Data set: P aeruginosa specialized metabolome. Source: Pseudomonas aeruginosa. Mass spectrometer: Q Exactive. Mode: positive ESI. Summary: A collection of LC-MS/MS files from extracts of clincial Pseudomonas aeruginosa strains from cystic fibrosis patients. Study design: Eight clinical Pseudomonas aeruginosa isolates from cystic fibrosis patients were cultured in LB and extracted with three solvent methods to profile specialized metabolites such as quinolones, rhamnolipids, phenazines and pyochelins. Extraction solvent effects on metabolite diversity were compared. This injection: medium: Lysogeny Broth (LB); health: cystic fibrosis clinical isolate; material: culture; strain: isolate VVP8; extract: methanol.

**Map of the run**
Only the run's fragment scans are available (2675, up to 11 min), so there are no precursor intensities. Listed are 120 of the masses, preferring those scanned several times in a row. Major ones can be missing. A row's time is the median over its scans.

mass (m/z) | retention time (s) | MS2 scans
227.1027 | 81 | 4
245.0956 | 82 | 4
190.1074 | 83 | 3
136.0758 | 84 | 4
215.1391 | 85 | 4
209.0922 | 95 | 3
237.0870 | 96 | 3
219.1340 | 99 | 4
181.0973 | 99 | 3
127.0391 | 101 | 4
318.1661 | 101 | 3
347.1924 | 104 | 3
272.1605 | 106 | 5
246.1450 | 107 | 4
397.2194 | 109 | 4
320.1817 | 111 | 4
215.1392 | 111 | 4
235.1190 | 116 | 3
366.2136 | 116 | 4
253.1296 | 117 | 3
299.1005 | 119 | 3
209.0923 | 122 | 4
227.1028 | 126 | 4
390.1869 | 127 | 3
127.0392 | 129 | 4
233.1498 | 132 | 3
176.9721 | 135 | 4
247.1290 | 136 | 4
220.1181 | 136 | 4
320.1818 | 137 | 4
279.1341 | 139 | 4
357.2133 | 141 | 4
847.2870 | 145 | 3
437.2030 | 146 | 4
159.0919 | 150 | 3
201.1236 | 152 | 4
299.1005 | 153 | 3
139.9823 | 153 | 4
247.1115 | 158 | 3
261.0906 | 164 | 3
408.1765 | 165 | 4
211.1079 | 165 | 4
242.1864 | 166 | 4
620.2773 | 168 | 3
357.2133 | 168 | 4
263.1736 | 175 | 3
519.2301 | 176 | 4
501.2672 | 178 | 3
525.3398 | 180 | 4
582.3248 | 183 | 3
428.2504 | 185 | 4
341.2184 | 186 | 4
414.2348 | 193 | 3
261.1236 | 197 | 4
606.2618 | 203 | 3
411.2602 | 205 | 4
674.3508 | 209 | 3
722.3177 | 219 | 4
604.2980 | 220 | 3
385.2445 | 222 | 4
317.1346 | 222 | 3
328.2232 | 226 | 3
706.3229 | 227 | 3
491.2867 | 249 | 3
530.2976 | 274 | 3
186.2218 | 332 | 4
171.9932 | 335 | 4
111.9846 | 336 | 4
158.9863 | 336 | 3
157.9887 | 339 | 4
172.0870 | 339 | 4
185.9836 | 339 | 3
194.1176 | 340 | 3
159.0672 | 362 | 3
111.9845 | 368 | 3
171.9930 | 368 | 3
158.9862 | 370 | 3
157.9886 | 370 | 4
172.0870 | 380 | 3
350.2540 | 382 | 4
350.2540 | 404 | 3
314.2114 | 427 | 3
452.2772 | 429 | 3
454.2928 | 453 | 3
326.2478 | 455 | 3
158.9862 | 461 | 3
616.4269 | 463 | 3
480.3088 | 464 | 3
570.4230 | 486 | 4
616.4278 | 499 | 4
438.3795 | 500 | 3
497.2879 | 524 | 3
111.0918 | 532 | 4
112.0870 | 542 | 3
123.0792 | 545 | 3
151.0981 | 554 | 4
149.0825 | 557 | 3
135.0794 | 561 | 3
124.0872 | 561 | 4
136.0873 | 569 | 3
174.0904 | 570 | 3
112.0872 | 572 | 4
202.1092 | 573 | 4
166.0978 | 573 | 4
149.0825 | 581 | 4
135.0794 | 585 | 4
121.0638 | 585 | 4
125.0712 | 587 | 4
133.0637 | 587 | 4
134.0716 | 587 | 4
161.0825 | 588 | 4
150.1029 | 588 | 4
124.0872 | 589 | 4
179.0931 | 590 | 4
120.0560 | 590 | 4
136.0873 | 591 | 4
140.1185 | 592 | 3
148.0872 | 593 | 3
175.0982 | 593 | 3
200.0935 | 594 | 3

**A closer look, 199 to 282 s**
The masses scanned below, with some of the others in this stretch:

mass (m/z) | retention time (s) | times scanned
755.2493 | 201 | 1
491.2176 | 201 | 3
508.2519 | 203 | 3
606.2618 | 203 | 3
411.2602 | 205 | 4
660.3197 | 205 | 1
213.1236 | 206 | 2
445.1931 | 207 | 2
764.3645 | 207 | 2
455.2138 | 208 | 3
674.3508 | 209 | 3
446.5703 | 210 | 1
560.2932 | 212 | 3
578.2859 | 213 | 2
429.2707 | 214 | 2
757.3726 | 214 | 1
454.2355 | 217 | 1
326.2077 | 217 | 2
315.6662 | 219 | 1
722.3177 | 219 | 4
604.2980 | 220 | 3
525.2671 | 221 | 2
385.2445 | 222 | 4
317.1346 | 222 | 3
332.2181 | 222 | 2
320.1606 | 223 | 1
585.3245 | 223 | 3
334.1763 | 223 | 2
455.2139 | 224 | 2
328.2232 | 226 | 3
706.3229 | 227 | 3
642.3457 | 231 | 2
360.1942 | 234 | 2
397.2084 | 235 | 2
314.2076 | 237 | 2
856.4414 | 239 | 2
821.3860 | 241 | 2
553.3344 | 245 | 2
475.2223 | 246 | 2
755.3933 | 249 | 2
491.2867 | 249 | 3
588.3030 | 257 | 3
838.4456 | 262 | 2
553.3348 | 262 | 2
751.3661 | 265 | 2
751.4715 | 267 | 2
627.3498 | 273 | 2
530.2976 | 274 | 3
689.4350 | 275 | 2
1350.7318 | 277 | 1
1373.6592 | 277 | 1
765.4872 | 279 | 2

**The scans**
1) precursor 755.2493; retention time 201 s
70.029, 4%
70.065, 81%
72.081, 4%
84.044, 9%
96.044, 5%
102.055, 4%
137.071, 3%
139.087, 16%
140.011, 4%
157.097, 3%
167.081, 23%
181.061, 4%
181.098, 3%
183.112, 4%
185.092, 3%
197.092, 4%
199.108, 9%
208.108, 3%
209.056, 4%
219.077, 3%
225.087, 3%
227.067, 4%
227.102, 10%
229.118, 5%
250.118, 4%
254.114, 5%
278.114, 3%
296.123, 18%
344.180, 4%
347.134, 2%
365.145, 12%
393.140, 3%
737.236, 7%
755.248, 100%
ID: Tentative composition C27H44N6O17P+.
Peak assignments: 755.248 precursor; 296.123 C13H18N3O5+; 278.114 C13H16N3O4+; 254.114 C11H16N3O4+; 250.118 C12H16N3O3+; 199.108 C9H15N2O3+; 181.061 C8H9N2O3+; 140.011 C2H7NO4P+; 139.087 C7H11N2O+; 102.055 C4H8NO2+; 96.044 C5H6NO+; 84.044 C4H6NO+; 72.081 C4H10N+; 70.065 C4H8N+; 70.029 C3H4NO+

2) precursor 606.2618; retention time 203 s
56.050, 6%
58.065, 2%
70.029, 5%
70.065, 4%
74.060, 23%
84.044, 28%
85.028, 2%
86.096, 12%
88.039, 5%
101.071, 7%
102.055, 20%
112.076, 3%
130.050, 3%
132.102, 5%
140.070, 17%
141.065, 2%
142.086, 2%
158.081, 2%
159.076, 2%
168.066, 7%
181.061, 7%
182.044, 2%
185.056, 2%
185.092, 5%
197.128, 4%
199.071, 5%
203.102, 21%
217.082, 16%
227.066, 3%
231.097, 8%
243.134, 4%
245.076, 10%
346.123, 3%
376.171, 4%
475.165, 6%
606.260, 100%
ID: Likely formula C24H39N5O13 ([M+H]+, ion C24H40N5O13+).
Peak assignments: 606.260 precursor; 376.171 C15H26N3O8+; 245.076 C9H13N2O6+; 243.134 C11H19N2O4+; 231.097 C9H15N2O5+; 227.066 C9H11N2O5+; 217.082 C8H13N2O5+; 203.102 C8H15N2O4+; 199.071 C8H11N2O4+; 197.128 C10H17N2O2+; 185.092 C8H13N2O3+; 185.056 C7H9N2O4+; 182.044 C8H8NO4+; 181.061 C8H9N2O3+; 168.066 C8H10NO3+; 159.076 C6H11N2O3+; 158.081 C7H12NO3+; 142.086 C7H12NO2+; 141.065 C6H9N2O2+; 140.070 C7H10NO2+; 132.102 C6H14NO2+; 130.050 C5H8NO3+; 112.076 C6H10NO+; 102.055 C4H8NO2+; 101.071 C4H9N2O+; 88.039 C3H6NO2+; 86.096 C5H12N+; 85.028 C4H5O2+; 84.044 C4H6NO+; 74.060 C3H8NO+; 70.065 C4H8N+; 70.029 C3H4NO+; 58.065 C3H8N+; 56.050 C3H6N+

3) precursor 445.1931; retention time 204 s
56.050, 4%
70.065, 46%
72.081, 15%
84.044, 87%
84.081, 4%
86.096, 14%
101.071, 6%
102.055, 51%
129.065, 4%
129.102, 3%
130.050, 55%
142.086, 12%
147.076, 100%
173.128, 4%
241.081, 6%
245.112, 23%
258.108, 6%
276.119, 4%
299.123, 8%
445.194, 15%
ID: Tentative composition C18H29N4O9+.
Peak assignments: 445.194 precursor; 299.123 C13H19N2O6+; 258.108 C10H16N3O5+; 245.112 C10H17N2O5+; 241.081 C10H13N2O5+; 173.128 C8H17N2O2+; 147.076 C5H11N2O3+; 142.086 C7H12NO2+; 130.050 C5H8NO3+; 102.055 C4H8NO2+; 101.071 C4H9N2O+; 86.096 C5H12N+; 84.081 C5H10N+; 84.044 C4H6NO+; 72.081 C4H10N+; 70.065 C4H8N+

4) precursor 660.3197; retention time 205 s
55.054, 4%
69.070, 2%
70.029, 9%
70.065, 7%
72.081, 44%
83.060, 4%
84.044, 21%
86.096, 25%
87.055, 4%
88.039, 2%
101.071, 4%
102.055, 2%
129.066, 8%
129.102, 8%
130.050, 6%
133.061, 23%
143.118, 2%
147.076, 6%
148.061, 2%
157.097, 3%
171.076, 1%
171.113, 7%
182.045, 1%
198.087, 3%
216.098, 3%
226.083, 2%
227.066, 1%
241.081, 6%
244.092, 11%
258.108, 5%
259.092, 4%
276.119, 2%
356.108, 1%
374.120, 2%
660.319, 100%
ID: Likely formula C27H45N7O12 ([M+H]+, ion C27H46N7O12+).
Peak assignments: 660.319 precursor; 276.119 C10H18N3O6+; 259.092 C10H15N2O6+; 258.108 C10H16N3O5+; 244.092 C9H14N3O5+; 241.081 C10H13N2O5+; 216.098 C8H14N3O4+; 198.087 C8H12N3O3+; 171.113 C8H15N2O2+; 157.097 C7H13N2O2+; 148.061 C5H10NO4+; 147.076 C5H11N2O3+; 133.061 C4H9N2O3+; 130.050 C5H8NO3+; 129.102 C6H13N2O+; 129.066 C5H9N2O2+; 102.055 C4H8NO2+; 101.071 C4H9N2O+; 88.039 C3H6NO2+; 87.055 C3H7N2O+; 86.096 C5H12N+; 84.044 C4H6NO+; 83.060 C4H7N2+; 72.081 C4H10N+; 70.065 C4H8N+; 70.029 C3H4NO+; 55.054 C4H7+

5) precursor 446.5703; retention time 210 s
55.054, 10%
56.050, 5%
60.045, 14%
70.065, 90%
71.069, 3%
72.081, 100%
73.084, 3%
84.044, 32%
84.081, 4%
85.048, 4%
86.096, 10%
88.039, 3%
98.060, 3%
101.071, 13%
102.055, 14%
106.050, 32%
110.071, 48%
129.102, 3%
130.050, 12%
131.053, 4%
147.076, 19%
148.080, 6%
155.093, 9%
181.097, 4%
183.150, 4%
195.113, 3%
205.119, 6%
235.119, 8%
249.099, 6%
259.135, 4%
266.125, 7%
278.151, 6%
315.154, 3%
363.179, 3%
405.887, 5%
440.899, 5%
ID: Small ions: 155.093 C6H11N4O+, 147.076 C5H11N2O3+, 130.050 C5H8NO3+, 110.071 C5H8N3+, 106.050 C3H8NO3+, 102.055 C4H8NO2+, 101.071 C4H9N2O+, 86.096 C5H12N+, 84.044 C4H6NO+, 72.081 C4H10N+, 70.065 C4H8N+, 60.045 C2H6NO+, 55.054 C4H7+. Commonly read as 110.071 (histidine immonium), 84.044 (glutamate or glutamine fragment), 70.065 (proline immonium), though other structures fit. Formula: undetermined. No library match.

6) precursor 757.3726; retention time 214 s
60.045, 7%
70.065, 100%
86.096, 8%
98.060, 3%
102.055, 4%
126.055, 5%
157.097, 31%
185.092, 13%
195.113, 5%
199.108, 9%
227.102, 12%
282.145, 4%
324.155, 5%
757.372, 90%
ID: Tentative composition C32H53N8O13+.
Peak assignments: 757.372 precursor; 324.155 C15H22N3O5+; 227.102 C10H15N2O4+; 199.108 C9H15N2O3+; 195.113 C10H15N2O2+; 185.092 C8H13N2O3+; 157.097 C7H13N2O2+; 126.055 C6H8NO2+; 86.096 C5H12N+; 70.065 C4H8N+; 60.045 C2H6NO+

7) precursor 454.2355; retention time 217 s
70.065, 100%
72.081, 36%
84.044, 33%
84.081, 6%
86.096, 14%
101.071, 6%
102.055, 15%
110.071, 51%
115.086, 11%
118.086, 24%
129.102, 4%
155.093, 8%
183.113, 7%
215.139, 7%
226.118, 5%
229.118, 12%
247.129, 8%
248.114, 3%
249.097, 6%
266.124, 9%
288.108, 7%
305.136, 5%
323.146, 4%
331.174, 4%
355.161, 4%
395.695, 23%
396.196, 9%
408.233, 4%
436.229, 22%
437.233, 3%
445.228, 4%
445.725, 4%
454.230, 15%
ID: Small ions: 155.093 C6H11N4O+, 118.086 C5H12NO2+, 115.086 C5H11N2O+, 110.071 C5H8N3+, 102.055 C4H8NO2+, 101.071 C4H9N2O+, 86.096 C5H12N+, 84.081 C5H10N+, 84.044 C4H6NO+, 72.081 C4H10N+, 70.065 C4H8N+. Commonly read as 110.071 (histidine immonium), 84.044 (glutamate or glutamine fragment), 70.065 (proline immonium), though other structures fit. Formula: undetermined. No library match.

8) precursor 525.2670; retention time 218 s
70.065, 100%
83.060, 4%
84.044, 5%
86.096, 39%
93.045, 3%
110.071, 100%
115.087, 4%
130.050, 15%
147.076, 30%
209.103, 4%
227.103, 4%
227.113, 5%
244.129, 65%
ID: Tentative composition C23H37N6O8+. This ion alone may not settle the call.
Peak assignments: 244.129 C10H18N3O4+; 147.076 C5H11N2O3+; 130.050 C5H8NO3+; 110.071 C5H8N3+; 86.096 C5H12N+; 84.044 C4H6NO+; 83.060 C4H7N2+; 70.065 C4H8N+

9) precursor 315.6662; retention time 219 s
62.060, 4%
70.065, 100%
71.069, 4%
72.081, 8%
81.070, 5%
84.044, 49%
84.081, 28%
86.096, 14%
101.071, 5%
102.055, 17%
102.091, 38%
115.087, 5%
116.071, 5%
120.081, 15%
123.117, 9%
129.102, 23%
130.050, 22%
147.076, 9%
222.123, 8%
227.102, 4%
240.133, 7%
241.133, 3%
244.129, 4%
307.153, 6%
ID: Small ions: 102.091 C5H12NO+, 102.055 C4H8NO2+, 86.096 C5H12N+, 84.081 C5H10N+, 84.044 C4H6NO+, 72.081 C4H10N+, 70.065 C4H8N+. Commonly read as 84.081 (lysine or pipecolate immonium), 84.044 (glutamate or glutamine fragment), 70.065 (proline immonium), though other structures fit. Formula: undetermined. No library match.

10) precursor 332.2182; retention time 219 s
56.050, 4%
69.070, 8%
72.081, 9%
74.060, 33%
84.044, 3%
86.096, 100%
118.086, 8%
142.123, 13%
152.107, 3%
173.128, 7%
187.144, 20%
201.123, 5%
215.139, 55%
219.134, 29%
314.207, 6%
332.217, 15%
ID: Tentatively Ile-Thr-Val, CCC(C)C(N)C(=O)NC(C(=O)NC(C(=O)O)C(C)C)C(C)O or a related isomer (C15H29N3O5, [M+H]+).
Possible structures for C15H29N3O5 [M+H]+ (probability): Ile-Thr-Val, CCC(C)C(N)C(=O)NC(C(=O)NC(C(=O)O)C(C)C)C(C)O 41%; Leu-Thr-Val, CC(C)CC(N)C(=O)NC(C(=O)NC(C(=O)O)C(C)C)C(C)O 7%; not listed 52%
Peak assignments: 332.217 precursor; 314.207 C15H28N3O4+ (loss of H2O); 219.134 C9H19N2O4+; 215.139 C10H19N2O3+; 201.123 C9H17N2O3+; 187.144 C9H19N2O2+; 173.128 C8H17N2O2+; 142.123 C8H16NO+; 118.086 C5H12NO2+; 86.096 C5H12N+; 74.060 C3H8NO+; 72.081 C4H10N+; 69.070 C5H9+; 56.050 C3H6N+

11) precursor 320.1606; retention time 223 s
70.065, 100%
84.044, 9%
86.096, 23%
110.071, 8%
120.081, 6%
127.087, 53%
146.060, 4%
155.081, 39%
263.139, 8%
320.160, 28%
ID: Tentatively Gly-Phe-Pro, NCC(=O)NC(Cc1ccccc1)C(=O)N1CCCC1C(=O)O or a related isomer (C16H21N3O4, [M+H]+).
Possible structures for C16H21N3O4 [M+H]+ (probability): Gly-Phe-Pro, NCC(=O)NC(Cc1ccccc1)C(=O)N1CCCC1C(=O)O 34%; Gly-Pro-Phe, NCC(=O)N1CCCC1C(=O)NC(Cc1ccccc1)C(=O)O 15%; not listed 51%
Peak assignments: 320.160 precursor; 263.139 C14H19N2O3+ (loss of C2H3NO); 155.081 C7H11N2O2+; 127.087 C6H11N2O+; 120.081 C8H10N+; 110.071 C5H8N3+; 86.096 C5H12N+; 84.044 C4H6NO+; 70.065 C4H8N+

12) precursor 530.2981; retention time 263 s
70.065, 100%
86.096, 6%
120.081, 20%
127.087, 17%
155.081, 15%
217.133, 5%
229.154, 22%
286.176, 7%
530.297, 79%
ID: Tentatively CCC(C)C(NC(=O)C1CCCN1C(=O)CNC(=O)C1CCCN1C(=O)C(N)Cc1ccccc1)C(=O)O or a related isomer (C27H39N5O6, [M+H]+).
Possible structures for C27H39N5O6 [M+H]+ (probability): CCC(C)C(NC(=O)C1CCCN1C(=O)CNC(=O)C1CCCN1C(=O)C(N)Cc1ccccc1)C(=O)O 40%; CC(C)CC(NC(=O)C1CCCN1C(=O)CNC(=O)C1CCCN1C(=O)C(N)Cc1ccccc1)C(=O)O (in silico) 4%; not listed 56%
Peak assignments: 530.297 precursor; 286.176 C13H24N3O4+; 229.154 C11H21N2O3+; 217.133 C13H17N2O+; 155.081 C7H11N2O2+; 127.087 C6H11N2O+; 120.081 C8H10N+; 86.096 C5H12N+; 70.065 C4H8N+

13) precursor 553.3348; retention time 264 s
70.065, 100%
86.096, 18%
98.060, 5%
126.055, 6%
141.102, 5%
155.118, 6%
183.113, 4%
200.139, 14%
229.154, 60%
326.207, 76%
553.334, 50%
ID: Tentatively CCC(C)C(NC(=O)C(N)CC(N)=O)C(=O)N1CCCC1C(=O)N1CCCC1C(=O)NC(CC(C)C)C(=O)O or a related isomer (C26H44N6O7, [M+H]+). Class: Polypeptides. A better scan would help confirm this.
Peak assignments: 553.334 precursor; 326.207 C16H28N3O4+; 229.154 C11H21N2O3+; 200.139 C9H18N3O2+; 155.118 C8H15N2O+; 141.102 C7H13N2O+; 126.055 C6H8NO2+; 98.060 C5H8NO+; 86.096 C5H12N+; 70.065 C4H8N+

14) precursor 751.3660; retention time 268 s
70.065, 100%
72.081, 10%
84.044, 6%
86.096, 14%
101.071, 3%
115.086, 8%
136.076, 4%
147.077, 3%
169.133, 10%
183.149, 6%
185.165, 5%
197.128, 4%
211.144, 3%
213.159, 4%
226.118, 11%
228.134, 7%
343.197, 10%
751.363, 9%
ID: Tentative composition C38H51N6O10+. This ion alone may not settle the call.
Peak assignments: 751.363 precursor; 228.134 C10H18N3O3+; 226.118 C10H16N3O3+; 197.128 C10H17N2O2+; 185.165 C10H21N2O+; 183.149 C10H19N2O+; 169.133 C9H17N2O+; 136.076 C8H10NO+; 115.086 C5H11N2O+; 86.096 C5H12N+; 84.044 C4H6NO+; 72.081 C4H10N+; 70.065 C4H8N+

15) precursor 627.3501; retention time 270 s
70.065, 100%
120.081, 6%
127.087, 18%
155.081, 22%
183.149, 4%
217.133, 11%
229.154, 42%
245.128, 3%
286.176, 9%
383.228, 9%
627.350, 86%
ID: [M+H]+ of C32H46N6O7; probably Isoleucine, L-prolyl-phenylalanyl-prolylglycyl-prolyl-, CCC(C)C(NC(=O)C1CCCN1C(=O)CNC(=O)C1CCCN1C(=O)C(Cc1ccccc1)NC(=O)C1CCCN1)C(=O)O or a near isomer.
Peak assignments: 627.350 precursor; 383.228 C18H31N4O5+; 286.176 C13H24N3O4+; 229.154 C11H21N2O3+; 217.133 C13H17N2O+; 155.081 C7H11N2O2+; 127.087 C6H11N2O+; 120.081 C8H10N+; 70.065 C4H8N+

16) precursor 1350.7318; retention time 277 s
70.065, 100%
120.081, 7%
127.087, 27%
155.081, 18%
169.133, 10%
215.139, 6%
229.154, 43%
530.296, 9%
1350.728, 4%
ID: Small ions: 169.133 C9H17N2O+, 155.081 C7H11N2O2+, 127.087 C6H11N2O+, 120.081 C8H10N+, 70.065 C4H8N+. Commonly read as 70.065 (proline immonium), though other structures fit. Formula: undetermined. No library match.

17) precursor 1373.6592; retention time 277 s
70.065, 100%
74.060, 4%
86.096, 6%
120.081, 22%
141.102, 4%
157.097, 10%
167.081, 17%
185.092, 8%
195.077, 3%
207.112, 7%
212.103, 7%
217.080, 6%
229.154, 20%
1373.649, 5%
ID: Small ions: 167.081 C8H11N2O2+, 157.097 C7H13N2O2+, 120.081 C8H10N+, 86.096 C5H12N+, 70.065 C4H8N+. Commonly read as 120.081 (phenylalanine immonium), 70.065 (proline immonium), though other structures fit. Formula: undetermined. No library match.

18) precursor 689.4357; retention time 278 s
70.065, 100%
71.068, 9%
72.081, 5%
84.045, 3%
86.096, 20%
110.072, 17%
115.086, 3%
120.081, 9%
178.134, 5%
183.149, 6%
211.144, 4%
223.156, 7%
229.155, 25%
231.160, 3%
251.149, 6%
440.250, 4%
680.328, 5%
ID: Likely formula C34H56N8O7 ([M+H]+, ion C34H57N8O7+).
Peak assignments: 440.250 C20H34N5O6+; 229.155 C11H21N2O3+; 223.156 C11H19N4O+; 211.144 C11H19N2O2+; 183.149 C10H19N2O+; 178.134 C10H16N3+; 120.081 C8H10N+; 110.072 C5H8N3+; 86.096 C5H12N+; 72.081 C4H10N+; 70.065 C4H8N+

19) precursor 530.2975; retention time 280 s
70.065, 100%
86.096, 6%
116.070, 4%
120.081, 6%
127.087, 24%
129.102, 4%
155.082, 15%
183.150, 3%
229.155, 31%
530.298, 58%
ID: Tentatively CCC(C)C(NC(=O)C1CCCN1C(=O)CNC(=O)C1CCCN1C(=O)C(N)Cc1ccccc1)C(=O)O or a related isomer (C27H39N5O6, [M+H]+).
Possible structures for C27H39N5O6 [M+H]+ (probability): CCC(C)C(NC(=O)C1CCCN1C(=O)CNC(=O)C1CCCN1C(=O)C(N)Cc1ccccc1)C(=O)O 40%; CC(C)CC(NC(=O)C1CCCN1C(=O)CNC(=O)C1CCCN1C(=O)C(N)Cc1ccccc1)C(=O)O (in silico) 4%; not listed 56%
Peak assignments: 530.298 precursor; 229.155 C11H21N2O3+; 155.082 C7H11N2O2+; 129.102 C6H13N2O+; 127.087 C6H11N2O+; 120.081 C8H10N+; 86.096 C5H12N+; 70.065 C4H8N+

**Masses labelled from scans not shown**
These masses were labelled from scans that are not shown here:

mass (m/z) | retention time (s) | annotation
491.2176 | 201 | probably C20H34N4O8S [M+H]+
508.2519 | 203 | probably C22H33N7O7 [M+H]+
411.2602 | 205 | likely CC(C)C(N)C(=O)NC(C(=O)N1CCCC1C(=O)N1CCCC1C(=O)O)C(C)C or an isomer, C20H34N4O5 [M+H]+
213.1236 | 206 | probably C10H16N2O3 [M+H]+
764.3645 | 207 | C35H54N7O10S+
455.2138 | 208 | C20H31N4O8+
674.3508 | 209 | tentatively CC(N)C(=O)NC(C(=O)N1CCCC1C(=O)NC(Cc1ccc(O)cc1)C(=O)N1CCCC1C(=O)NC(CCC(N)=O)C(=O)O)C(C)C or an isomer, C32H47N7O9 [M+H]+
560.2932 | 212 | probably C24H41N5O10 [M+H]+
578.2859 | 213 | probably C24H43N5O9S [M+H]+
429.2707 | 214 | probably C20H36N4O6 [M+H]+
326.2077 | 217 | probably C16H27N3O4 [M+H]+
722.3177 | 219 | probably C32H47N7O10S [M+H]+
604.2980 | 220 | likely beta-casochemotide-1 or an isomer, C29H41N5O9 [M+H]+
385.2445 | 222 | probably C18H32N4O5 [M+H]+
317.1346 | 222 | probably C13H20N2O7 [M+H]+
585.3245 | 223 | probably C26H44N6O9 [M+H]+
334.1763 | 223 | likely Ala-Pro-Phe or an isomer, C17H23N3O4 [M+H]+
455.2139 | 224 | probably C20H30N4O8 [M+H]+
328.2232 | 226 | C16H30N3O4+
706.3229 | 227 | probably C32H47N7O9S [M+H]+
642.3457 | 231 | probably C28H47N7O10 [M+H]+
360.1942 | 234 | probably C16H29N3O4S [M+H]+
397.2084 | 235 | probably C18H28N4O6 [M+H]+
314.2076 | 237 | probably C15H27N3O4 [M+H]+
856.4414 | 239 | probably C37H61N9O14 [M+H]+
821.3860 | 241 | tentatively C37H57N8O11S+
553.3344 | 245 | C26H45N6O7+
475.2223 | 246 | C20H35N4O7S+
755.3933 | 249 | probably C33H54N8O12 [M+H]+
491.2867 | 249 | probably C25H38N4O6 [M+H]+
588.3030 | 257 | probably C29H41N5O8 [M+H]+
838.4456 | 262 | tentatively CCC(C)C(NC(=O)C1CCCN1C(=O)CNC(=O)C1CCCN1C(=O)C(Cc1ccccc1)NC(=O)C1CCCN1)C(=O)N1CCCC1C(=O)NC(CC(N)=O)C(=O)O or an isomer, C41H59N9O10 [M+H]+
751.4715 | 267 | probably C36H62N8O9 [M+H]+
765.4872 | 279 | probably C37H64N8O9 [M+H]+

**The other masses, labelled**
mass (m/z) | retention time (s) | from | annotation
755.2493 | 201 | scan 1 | tentatively C27H44N6O17P+
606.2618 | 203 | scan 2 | probably C24H39N5O13 [M+H]+
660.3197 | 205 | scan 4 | probably C27H45N7O12 [M+H]+
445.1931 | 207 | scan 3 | tentatively C18H29N4O9+
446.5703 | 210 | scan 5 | unknown
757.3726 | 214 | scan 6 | tentatively C32H53N8O13+
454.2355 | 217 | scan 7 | unknown
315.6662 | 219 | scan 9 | unknown
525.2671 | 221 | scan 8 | tentatively C23H37N6O8+
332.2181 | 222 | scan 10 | tentatively Ile-Thr-Val or an isomer, C15H29N3O5 [M+H]+
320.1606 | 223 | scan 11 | tentatively Gly-Phe-Pro or an isomer, C16H21N3O4 [M+H]+
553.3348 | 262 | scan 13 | tentatively CCC(C)C(NC(=O)C(N)CC(N)=O)C(=O)N1CCCC1C(=O)N1CCCC1C(=O)NC(CC(C)C)C(=O)O or an isomer, C26H44N6O7 [M+H]+
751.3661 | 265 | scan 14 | tentatively C38H51N6O10+
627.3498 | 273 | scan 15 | likely Isoleucine, L-prolyl-phenylalanyl-prolylglycyl-prolyl- or an isomer, C32H46N6O7 [M+H]+
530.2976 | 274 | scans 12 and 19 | tentatively CCC(C)C(NC(=O)C1CCCN1C(=O)CNC(=O)C1CCCN1C(=O)C(N)Cc1ccccc1)C(=O)O or an isomer, C27H39N5O6 [M+H]+
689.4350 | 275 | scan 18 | probably C34H56N8O7 [M+H]+
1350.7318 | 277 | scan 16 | unknown
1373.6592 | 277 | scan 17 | unknown